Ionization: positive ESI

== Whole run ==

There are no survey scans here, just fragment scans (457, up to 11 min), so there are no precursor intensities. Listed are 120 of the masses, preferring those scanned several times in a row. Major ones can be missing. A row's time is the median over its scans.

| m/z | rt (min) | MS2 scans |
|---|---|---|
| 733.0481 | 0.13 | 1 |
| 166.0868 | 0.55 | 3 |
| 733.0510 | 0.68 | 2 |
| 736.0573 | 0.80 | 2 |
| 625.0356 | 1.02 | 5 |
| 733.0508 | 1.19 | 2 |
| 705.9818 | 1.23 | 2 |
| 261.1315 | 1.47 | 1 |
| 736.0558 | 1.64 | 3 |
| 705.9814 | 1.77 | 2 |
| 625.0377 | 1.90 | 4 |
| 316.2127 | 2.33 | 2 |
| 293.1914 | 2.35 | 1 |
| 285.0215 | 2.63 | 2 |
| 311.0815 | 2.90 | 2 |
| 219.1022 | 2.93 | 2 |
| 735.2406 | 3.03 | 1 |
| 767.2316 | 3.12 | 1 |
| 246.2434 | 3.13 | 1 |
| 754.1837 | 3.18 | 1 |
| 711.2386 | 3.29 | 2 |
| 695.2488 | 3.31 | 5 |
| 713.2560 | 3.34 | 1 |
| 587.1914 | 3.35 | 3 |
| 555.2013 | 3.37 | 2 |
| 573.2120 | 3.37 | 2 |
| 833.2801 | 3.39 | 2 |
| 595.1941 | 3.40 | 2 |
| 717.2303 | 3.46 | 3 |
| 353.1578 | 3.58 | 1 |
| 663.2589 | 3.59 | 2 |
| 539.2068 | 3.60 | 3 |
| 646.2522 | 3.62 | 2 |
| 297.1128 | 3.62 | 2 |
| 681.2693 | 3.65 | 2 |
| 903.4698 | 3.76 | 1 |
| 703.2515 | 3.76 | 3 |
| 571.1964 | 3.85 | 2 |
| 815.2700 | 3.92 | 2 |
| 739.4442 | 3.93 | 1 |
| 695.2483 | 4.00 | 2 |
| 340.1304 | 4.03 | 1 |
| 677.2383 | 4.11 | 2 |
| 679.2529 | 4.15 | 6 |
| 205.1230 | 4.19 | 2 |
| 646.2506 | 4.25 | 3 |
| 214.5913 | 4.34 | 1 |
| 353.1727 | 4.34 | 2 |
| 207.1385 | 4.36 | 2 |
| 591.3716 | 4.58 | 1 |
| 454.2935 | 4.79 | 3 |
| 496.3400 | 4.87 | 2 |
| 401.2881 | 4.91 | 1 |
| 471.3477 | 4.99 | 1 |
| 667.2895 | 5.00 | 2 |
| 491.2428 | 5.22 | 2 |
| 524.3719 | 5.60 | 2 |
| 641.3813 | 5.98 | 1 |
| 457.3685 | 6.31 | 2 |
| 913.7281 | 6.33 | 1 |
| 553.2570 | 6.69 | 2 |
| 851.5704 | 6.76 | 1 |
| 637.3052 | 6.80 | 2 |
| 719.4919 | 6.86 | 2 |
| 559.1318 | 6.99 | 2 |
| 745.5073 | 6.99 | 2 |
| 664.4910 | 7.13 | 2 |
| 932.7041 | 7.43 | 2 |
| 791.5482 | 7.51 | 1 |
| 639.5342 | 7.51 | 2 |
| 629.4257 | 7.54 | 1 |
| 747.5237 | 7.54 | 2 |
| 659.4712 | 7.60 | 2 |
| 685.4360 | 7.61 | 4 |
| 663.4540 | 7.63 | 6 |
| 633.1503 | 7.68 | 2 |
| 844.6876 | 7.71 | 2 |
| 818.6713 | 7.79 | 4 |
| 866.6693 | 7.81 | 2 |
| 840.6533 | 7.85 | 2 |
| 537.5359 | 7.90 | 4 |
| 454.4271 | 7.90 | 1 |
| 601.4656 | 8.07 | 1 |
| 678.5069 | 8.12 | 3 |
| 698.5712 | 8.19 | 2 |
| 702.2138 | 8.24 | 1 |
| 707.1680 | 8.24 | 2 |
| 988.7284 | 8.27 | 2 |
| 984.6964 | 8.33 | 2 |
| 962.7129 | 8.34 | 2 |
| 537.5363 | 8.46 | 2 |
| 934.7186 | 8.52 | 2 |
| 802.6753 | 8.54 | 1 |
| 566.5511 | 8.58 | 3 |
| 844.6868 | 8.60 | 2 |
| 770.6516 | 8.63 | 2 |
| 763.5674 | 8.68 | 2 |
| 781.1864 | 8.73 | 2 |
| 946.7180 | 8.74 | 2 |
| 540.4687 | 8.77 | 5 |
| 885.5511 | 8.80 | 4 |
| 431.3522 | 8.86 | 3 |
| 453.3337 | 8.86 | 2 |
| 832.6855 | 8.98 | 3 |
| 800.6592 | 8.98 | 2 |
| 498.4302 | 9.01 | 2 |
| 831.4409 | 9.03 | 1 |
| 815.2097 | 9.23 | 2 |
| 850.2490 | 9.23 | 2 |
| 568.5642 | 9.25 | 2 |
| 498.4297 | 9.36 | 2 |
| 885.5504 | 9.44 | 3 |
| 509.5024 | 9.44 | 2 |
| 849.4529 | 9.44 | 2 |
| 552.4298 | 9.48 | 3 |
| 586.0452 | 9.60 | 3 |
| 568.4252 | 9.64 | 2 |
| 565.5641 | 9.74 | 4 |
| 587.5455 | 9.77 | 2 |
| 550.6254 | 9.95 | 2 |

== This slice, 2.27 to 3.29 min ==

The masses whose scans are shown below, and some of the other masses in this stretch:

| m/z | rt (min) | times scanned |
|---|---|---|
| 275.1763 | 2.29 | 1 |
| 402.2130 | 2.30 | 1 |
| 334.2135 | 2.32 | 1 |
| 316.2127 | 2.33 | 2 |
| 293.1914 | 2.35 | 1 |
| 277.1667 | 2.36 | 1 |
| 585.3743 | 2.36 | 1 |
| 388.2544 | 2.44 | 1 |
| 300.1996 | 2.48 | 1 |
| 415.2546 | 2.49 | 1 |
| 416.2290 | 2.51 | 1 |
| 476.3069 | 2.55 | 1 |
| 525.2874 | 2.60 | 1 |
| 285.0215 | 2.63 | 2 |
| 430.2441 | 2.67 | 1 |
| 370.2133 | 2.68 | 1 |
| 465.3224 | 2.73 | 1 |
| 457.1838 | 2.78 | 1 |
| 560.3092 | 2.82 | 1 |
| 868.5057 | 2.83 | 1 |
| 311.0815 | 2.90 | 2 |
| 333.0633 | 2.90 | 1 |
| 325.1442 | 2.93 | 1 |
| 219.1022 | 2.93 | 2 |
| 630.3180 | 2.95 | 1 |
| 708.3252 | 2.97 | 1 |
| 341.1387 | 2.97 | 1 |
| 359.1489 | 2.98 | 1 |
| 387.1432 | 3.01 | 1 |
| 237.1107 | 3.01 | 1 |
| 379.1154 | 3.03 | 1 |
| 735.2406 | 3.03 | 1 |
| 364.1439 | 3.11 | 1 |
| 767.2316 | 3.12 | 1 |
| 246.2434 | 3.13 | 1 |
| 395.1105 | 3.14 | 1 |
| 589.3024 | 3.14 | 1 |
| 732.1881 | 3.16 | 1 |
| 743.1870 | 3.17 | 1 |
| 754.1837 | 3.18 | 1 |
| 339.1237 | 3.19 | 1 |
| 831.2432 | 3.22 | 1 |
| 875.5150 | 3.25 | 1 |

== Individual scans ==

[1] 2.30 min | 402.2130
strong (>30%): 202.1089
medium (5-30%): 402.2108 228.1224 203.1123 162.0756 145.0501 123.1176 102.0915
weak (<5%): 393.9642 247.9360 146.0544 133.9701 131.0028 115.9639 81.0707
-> Likely formula C19H31NO8 ([M+H]+, ion C19H32NO8+). Confidence 0.98.
Chance of each structure for C19H31NO8 [M+H]+:
  0.22 CC1(C)CC(OC(=O)CCC(=O)O)CC(C)(C)N1CCOC(=O)CCC(=O)O (in silico)
  0.78 not listed
Assigned peaks:
  102.0915 C5H12NO+
  123.1176 C9H15+
  145.0501 C6H9O4+
  202.1089 C9H16NO4+
  402.2108 precursor

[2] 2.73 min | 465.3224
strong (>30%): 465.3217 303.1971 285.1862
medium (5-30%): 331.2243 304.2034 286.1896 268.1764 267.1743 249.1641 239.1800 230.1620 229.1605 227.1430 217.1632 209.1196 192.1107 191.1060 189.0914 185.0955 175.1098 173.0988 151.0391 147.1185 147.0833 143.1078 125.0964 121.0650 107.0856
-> Fragments with one fitting formula: 143.1078 C8H15O2+, 125.0964 C8H13O+, 121.0650 C8H9O+, 107.0856 C8H11+. Formula: undetermined. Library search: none.

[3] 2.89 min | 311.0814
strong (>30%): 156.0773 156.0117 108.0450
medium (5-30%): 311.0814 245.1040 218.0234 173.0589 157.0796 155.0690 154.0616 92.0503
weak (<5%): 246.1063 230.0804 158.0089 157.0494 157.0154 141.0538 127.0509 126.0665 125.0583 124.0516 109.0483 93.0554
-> Likely Sulfadimethoxine, COc1cc(NS(=O)(=O)c2ccc(N)cc2)nc(OC)n1 (C12H14N4O4S, [M+H]+). Confidence 0.79.
Chance of each structure for C12H14N4O4S [M+H]+:
  0.79 Sulfadimethoxine, COc1cc(NS(=O)(=O)c2ccc(N)cc2)nc(OC)n1
  0.09 sulphamoprine, COc1cc(OC)nc(NS(=O)(=O)c2ccc(N)cc2)n1
  0.05 Sulfadoxine, COc1ncnc(NS(=O)(=O)c2ccc(N)cc2)c1OC
  0.07 not listed
Assigned peaks:
  92.0503 C6H6N+
  108.0450 C6H6NO+
  154.0616 C6H8N3O2+
  156.0117 C6H6NO2S+
  156.0773 C6H10N3O2+
  218.0234 C6H8N3O4S+ (C6H7N lost)
  245.1040 C12H13N4O2+ (H2O2S lost)
  311.0814 precursor

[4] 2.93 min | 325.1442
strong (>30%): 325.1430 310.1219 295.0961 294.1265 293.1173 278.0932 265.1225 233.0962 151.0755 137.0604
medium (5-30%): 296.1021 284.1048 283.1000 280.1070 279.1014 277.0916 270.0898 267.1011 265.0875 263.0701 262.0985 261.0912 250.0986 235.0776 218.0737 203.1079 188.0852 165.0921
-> Fragments with one fitting formula: 165.0921 C10H13O2+, 137.0604 C8H9O2+. Formula: undetermined. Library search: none.

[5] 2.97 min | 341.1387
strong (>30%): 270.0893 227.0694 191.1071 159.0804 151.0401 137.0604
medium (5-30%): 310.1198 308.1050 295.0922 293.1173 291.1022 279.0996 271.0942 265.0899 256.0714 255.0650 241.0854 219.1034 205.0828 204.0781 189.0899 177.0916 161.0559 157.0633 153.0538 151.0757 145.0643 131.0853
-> Ion formula C20H21O5+; adduct and structure open. Confidence 0.94.
Chance of each structure for C20H22O6 [M+H-H2O]+:
  0.13 pinoresinol, COc1cc(C2OCC3C(c4ccc(O)c(OC)c4)OCC23)ccc1O
  0.87 not listed
Assigned peaks:
  131.0853 C10H11+
  137.0604 C8H9O2+
  151.0401 C8H7O3+
  151.0757 C9H11O2+
  159.0804 C11H11O+
  177.0916 C11H13O2+
  191.1071 C12H15O2+
  219.1034 C13H15O3+
  270.0893 C16H14O4+•
  291.1022 C19H15O3+

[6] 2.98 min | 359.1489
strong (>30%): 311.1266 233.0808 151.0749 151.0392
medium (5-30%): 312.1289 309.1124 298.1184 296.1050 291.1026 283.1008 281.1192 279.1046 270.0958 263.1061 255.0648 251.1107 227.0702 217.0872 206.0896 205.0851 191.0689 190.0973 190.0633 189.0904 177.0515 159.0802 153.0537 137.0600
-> Ion formula C20H23O6+; adduct and structure open. A better scan would help confirm this.

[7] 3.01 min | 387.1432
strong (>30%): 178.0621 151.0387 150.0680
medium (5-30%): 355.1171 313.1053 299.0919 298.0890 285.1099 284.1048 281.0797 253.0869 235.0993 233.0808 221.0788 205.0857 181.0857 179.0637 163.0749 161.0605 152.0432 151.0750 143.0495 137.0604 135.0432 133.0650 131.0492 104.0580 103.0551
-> Fragments with one fitting formula: 137.0604 C8H9O2+, 103.0551 C8H7+. Formula: undetermined. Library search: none.

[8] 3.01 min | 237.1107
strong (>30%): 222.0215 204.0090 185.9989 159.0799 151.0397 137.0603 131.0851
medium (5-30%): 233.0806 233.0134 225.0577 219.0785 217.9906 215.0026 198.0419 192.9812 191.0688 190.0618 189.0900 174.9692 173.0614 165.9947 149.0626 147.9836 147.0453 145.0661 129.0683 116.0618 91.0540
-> Tentative composition C13H17O4+. Some main peaks are unassigned, so the spectrum may be mixed.

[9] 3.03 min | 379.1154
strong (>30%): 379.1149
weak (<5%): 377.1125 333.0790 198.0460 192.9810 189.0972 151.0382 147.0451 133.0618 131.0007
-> Tentative composition C20H20NaO6+. A better scan would help confirm this.

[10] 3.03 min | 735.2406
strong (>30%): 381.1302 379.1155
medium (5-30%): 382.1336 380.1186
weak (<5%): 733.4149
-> Tentative composition C40H40NaO12+.

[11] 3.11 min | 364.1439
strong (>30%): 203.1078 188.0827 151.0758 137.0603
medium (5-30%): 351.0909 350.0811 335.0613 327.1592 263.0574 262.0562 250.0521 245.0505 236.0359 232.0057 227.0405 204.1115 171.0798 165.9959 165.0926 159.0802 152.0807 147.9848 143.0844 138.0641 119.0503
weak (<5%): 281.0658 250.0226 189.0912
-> Probably not a sample metabolite as such: calcium adduct ion, CaC17H26NO5+. Confidence 0.54.

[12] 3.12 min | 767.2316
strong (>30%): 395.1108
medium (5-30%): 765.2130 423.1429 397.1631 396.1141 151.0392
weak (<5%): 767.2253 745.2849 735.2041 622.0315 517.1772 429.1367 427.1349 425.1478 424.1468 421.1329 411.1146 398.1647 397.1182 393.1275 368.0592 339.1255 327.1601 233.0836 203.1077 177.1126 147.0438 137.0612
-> Tentative composition C40H40NaO14+. Confidence 0.76.
Assigned peaks:
  151.0392 C8H7O3+
  395.1108 C20H20NaO7+
  397.1631 C21H26NaO6+
  423.1429 C22H24NaO7+

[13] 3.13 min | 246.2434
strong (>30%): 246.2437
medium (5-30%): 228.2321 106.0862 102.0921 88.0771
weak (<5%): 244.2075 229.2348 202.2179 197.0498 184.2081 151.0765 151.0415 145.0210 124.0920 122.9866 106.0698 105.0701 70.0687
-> Ion formula C14H32NO2+; adduct and structure open. A better scan would help confirm this.

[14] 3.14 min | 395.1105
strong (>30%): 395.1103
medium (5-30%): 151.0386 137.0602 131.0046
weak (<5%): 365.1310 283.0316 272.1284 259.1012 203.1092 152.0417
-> Tentative composition C20H20NaO7+. A better scan would help confirm this.

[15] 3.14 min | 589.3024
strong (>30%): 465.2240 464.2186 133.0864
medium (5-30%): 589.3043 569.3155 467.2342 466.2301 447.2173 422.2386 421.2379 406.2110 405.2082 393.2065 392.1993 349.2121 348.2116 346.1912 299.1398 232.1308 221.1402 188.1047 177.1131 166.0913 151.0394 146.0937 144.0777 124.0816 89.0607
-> Likely formula C33H40N4O6 ([M+H]+, ion C33H41N4O6+). Confidence 0.71. Likely class: Tetrapyrroles and derivatives. A better scan would help confirm this.
Chance of each structure for C33H40N4O6 [M+H]+:
  0.25 C=CC1=C(C)C(CC2=NC(=Cc3[nH]c(CC4NC(=O)C(C)=C4CC)c(C)c3CCC(=O)O)C(CCC(=O)O)=C2C)NC1=O
  0.75 not listed
Assigned peaks:
  144.0777 C5H10N3O2+
  146.0937 C5H12N3O2+
  151.0394 C8H7O3+
  188.1047 C7H14N3O3+
  232.1308 C9H18N3O4+
  299.1398 C17H19N2O3+
  346.1912 C19H26N2O4+•
  392.1993 C23H26N3O3+
  405.2082 C26H29O4+
  406.2110 C21H30N2O6+•
  464.2186 C26H30N3O5+
  589.3043 precursor

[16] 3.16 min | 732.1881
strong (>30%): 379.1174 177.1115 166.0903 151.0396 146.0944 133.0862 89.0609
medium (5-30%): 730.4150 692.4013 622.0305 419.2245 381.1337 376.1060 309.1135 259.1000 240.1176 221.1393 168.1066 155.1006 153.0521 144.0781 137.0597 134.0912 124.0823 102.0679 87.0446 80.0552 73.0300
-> Fragments with one fitting formula: 133.0862 C6H13O3+, 87.0446 C4H7O2+. Commonly read as 133.0862 (polyethylene glycol unit), though other structures fit. Formula: undetermined. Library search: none.

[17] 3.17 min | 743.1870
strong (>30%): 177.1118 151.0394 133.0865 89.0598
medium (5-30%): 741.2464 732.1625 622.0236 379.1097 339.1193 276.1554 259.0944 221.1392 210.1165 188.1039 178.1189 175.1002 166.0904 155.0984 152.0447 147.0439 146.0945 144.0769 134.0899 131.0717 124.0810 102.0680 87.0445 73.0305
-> Fragments with one fitting formula: 144.0769 C5H10N3O2+, 133.0865 C6H13O3+, 89.0598 C4H9O2+, 87.0445 C4H7O2+. Commonly read as 133.0865 (polyethylene glycol unit), 89.0598 (polyethylene glycol unit), though other structures fit. Formula: undetermined. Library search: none.

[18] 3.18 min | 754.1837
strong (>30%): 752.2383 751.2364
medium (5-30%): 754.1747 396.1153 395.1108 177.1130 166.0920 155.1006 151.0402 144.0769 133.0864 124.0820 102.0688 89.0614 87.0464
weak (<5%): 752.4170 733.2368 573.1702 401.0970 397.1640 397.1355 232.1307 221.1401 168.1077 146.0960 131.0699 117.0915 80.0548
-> Fragments with one fitting formula: 144.0769 C5H10N3O2+, 133.0864 C6H13O3+. Commonly read as 133.0864 (polyethylene glycol unit), though other structures fit. Formula: undetermined. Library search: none.

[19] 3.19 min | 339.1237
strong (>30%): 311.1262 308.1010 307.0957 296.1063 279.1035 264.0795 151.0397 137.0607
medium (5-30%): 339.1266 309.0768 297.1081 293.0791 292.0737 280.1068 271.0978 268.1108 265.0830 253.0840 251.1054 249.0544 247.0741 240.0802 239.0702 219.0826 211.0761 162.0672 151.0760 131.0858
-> Ion formula C20H19O5+; adduct and structure open.

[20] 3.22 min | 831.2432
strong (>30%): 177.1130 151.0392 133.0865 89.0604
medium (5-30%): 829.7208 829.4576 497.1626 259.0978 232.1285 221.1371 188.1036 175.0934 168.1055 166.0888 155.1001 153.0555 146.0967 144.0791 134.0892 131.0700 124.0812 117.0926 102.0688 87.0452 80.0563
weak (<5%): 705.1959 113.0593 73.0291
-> Fragments with one fitting formula: 153.0555 C8H9O3+, 146.0967 C10H12N+, 133.0865 C6H13O3+, 89.0604 C4H9O2+. Commonly read as 133.0865 (polyethylene glycol unit), 89.0604 (polyethylene glycol unit), though other structures fit. Formula: undetermined. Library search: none.

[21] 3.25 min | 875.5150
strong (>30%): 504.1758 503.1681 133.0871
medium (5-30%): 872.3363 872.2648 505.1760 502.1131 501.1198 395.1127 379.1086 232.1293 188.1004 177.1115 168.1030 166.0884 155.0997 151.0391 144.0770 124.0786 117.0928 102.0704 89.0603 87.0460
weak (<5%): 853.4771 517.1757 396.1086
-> Fragments with one fitting formula: 168.1030 C9H14NO2+, 144.0770 C5H10N3O2+, 133.0871 C6H13O3+, 89.0603 C4H9O2+. Commonly read as 133.0871 (polyethylene glycol unit), though other structures fit. Formula: undetermined. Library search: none.

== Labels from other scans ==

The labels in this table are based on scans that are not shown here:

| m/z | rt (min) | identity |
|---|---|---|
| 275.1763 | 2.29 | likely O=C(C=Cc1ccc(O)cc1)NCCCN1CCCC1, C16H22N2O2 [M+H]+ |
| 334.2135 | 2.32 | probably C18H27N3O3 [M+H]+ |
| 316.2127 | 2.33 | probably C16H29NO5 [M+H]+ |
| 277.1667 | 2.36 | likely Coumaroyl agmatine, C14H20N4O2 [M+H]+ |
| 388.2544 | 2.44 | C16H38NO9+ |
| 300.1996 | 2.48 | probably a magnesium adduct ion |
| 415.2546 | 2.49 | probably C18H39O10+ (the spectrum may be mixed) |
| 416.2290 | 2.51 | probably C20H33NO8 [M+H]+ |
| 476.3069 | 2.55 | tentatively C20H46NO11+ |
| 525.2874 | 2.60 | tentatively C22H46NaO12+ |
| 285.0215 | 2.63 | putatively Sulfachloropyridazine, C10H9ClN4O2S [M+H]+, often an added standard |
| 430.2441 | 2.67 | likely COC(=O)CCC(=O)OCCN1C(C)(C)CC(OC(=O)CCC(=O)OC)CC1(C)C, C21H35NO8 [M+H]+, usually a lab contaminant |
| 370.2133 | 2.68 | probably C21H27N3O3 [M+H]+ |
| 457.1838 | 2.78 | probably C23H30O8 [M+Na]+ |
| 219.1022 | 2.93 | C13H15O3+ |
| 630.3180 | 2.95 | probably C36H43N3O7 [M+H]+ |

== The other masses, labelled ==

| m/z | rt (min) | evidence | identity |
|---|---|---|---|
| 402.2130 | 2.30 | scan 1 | probably C19H31NO8 [M+H]+ |
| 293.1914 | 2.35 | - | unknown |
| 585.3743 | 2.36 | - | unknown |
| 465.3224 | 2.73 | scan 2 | unknown |
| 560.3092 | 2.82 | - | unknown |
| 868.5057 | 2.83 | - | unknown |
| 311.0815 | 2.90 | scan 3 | likely Sulfadimethoxine, C12H14N4O4S [M+H]+, often an added standard |
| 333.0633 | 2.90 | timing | probably [M+Na]+ of the molecule that gives 311.0815 (likely Sulfadimethoxine), often an added standard |
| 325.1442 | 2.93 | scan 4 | unknown |
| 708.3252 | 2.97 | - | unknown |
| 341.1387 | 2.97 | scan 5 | C20H21O5+ |
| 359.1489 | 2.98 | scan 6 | probably C20H23O6+ |
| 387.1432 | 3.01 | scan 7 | unknown |
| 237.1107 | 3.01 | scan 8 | tentatively C13H17O4+ (the spectrum may be mixed) |
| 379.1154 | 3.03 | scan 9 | tentatively C20H20NaO6+ |
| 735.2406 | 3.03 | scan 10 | tentatively C40H40NaO12+ |
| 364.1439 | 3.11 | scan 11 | probably a calcium adduct ion |
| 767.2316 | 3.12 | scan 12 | tentatively C40H40NaO14+ |
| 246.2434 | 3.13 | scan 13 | probably C14H32NO2+ |
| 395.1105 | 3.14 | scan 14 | tentatively C20H20NaO7+ |
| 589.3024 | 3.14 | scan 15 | probably C33H40N4O6 [M+H]+ |
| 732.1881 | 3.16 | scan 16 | unknown |
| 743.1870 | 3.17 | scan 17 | unknown |
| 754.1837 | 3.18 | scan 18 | unknown |
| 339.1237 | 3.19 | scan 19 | probably C20H19O5+ |
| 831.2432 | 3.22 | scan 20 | unknown |
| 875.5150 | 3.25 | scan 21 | unknown |

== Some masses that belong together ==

- At 2.90 min, 2 masses probably come from one molecule, likely Sulfadimethoxine (C12H14N4O4S), often an added standard: 311.0815 [M+H]+ and 333.0633 [M+Na]+.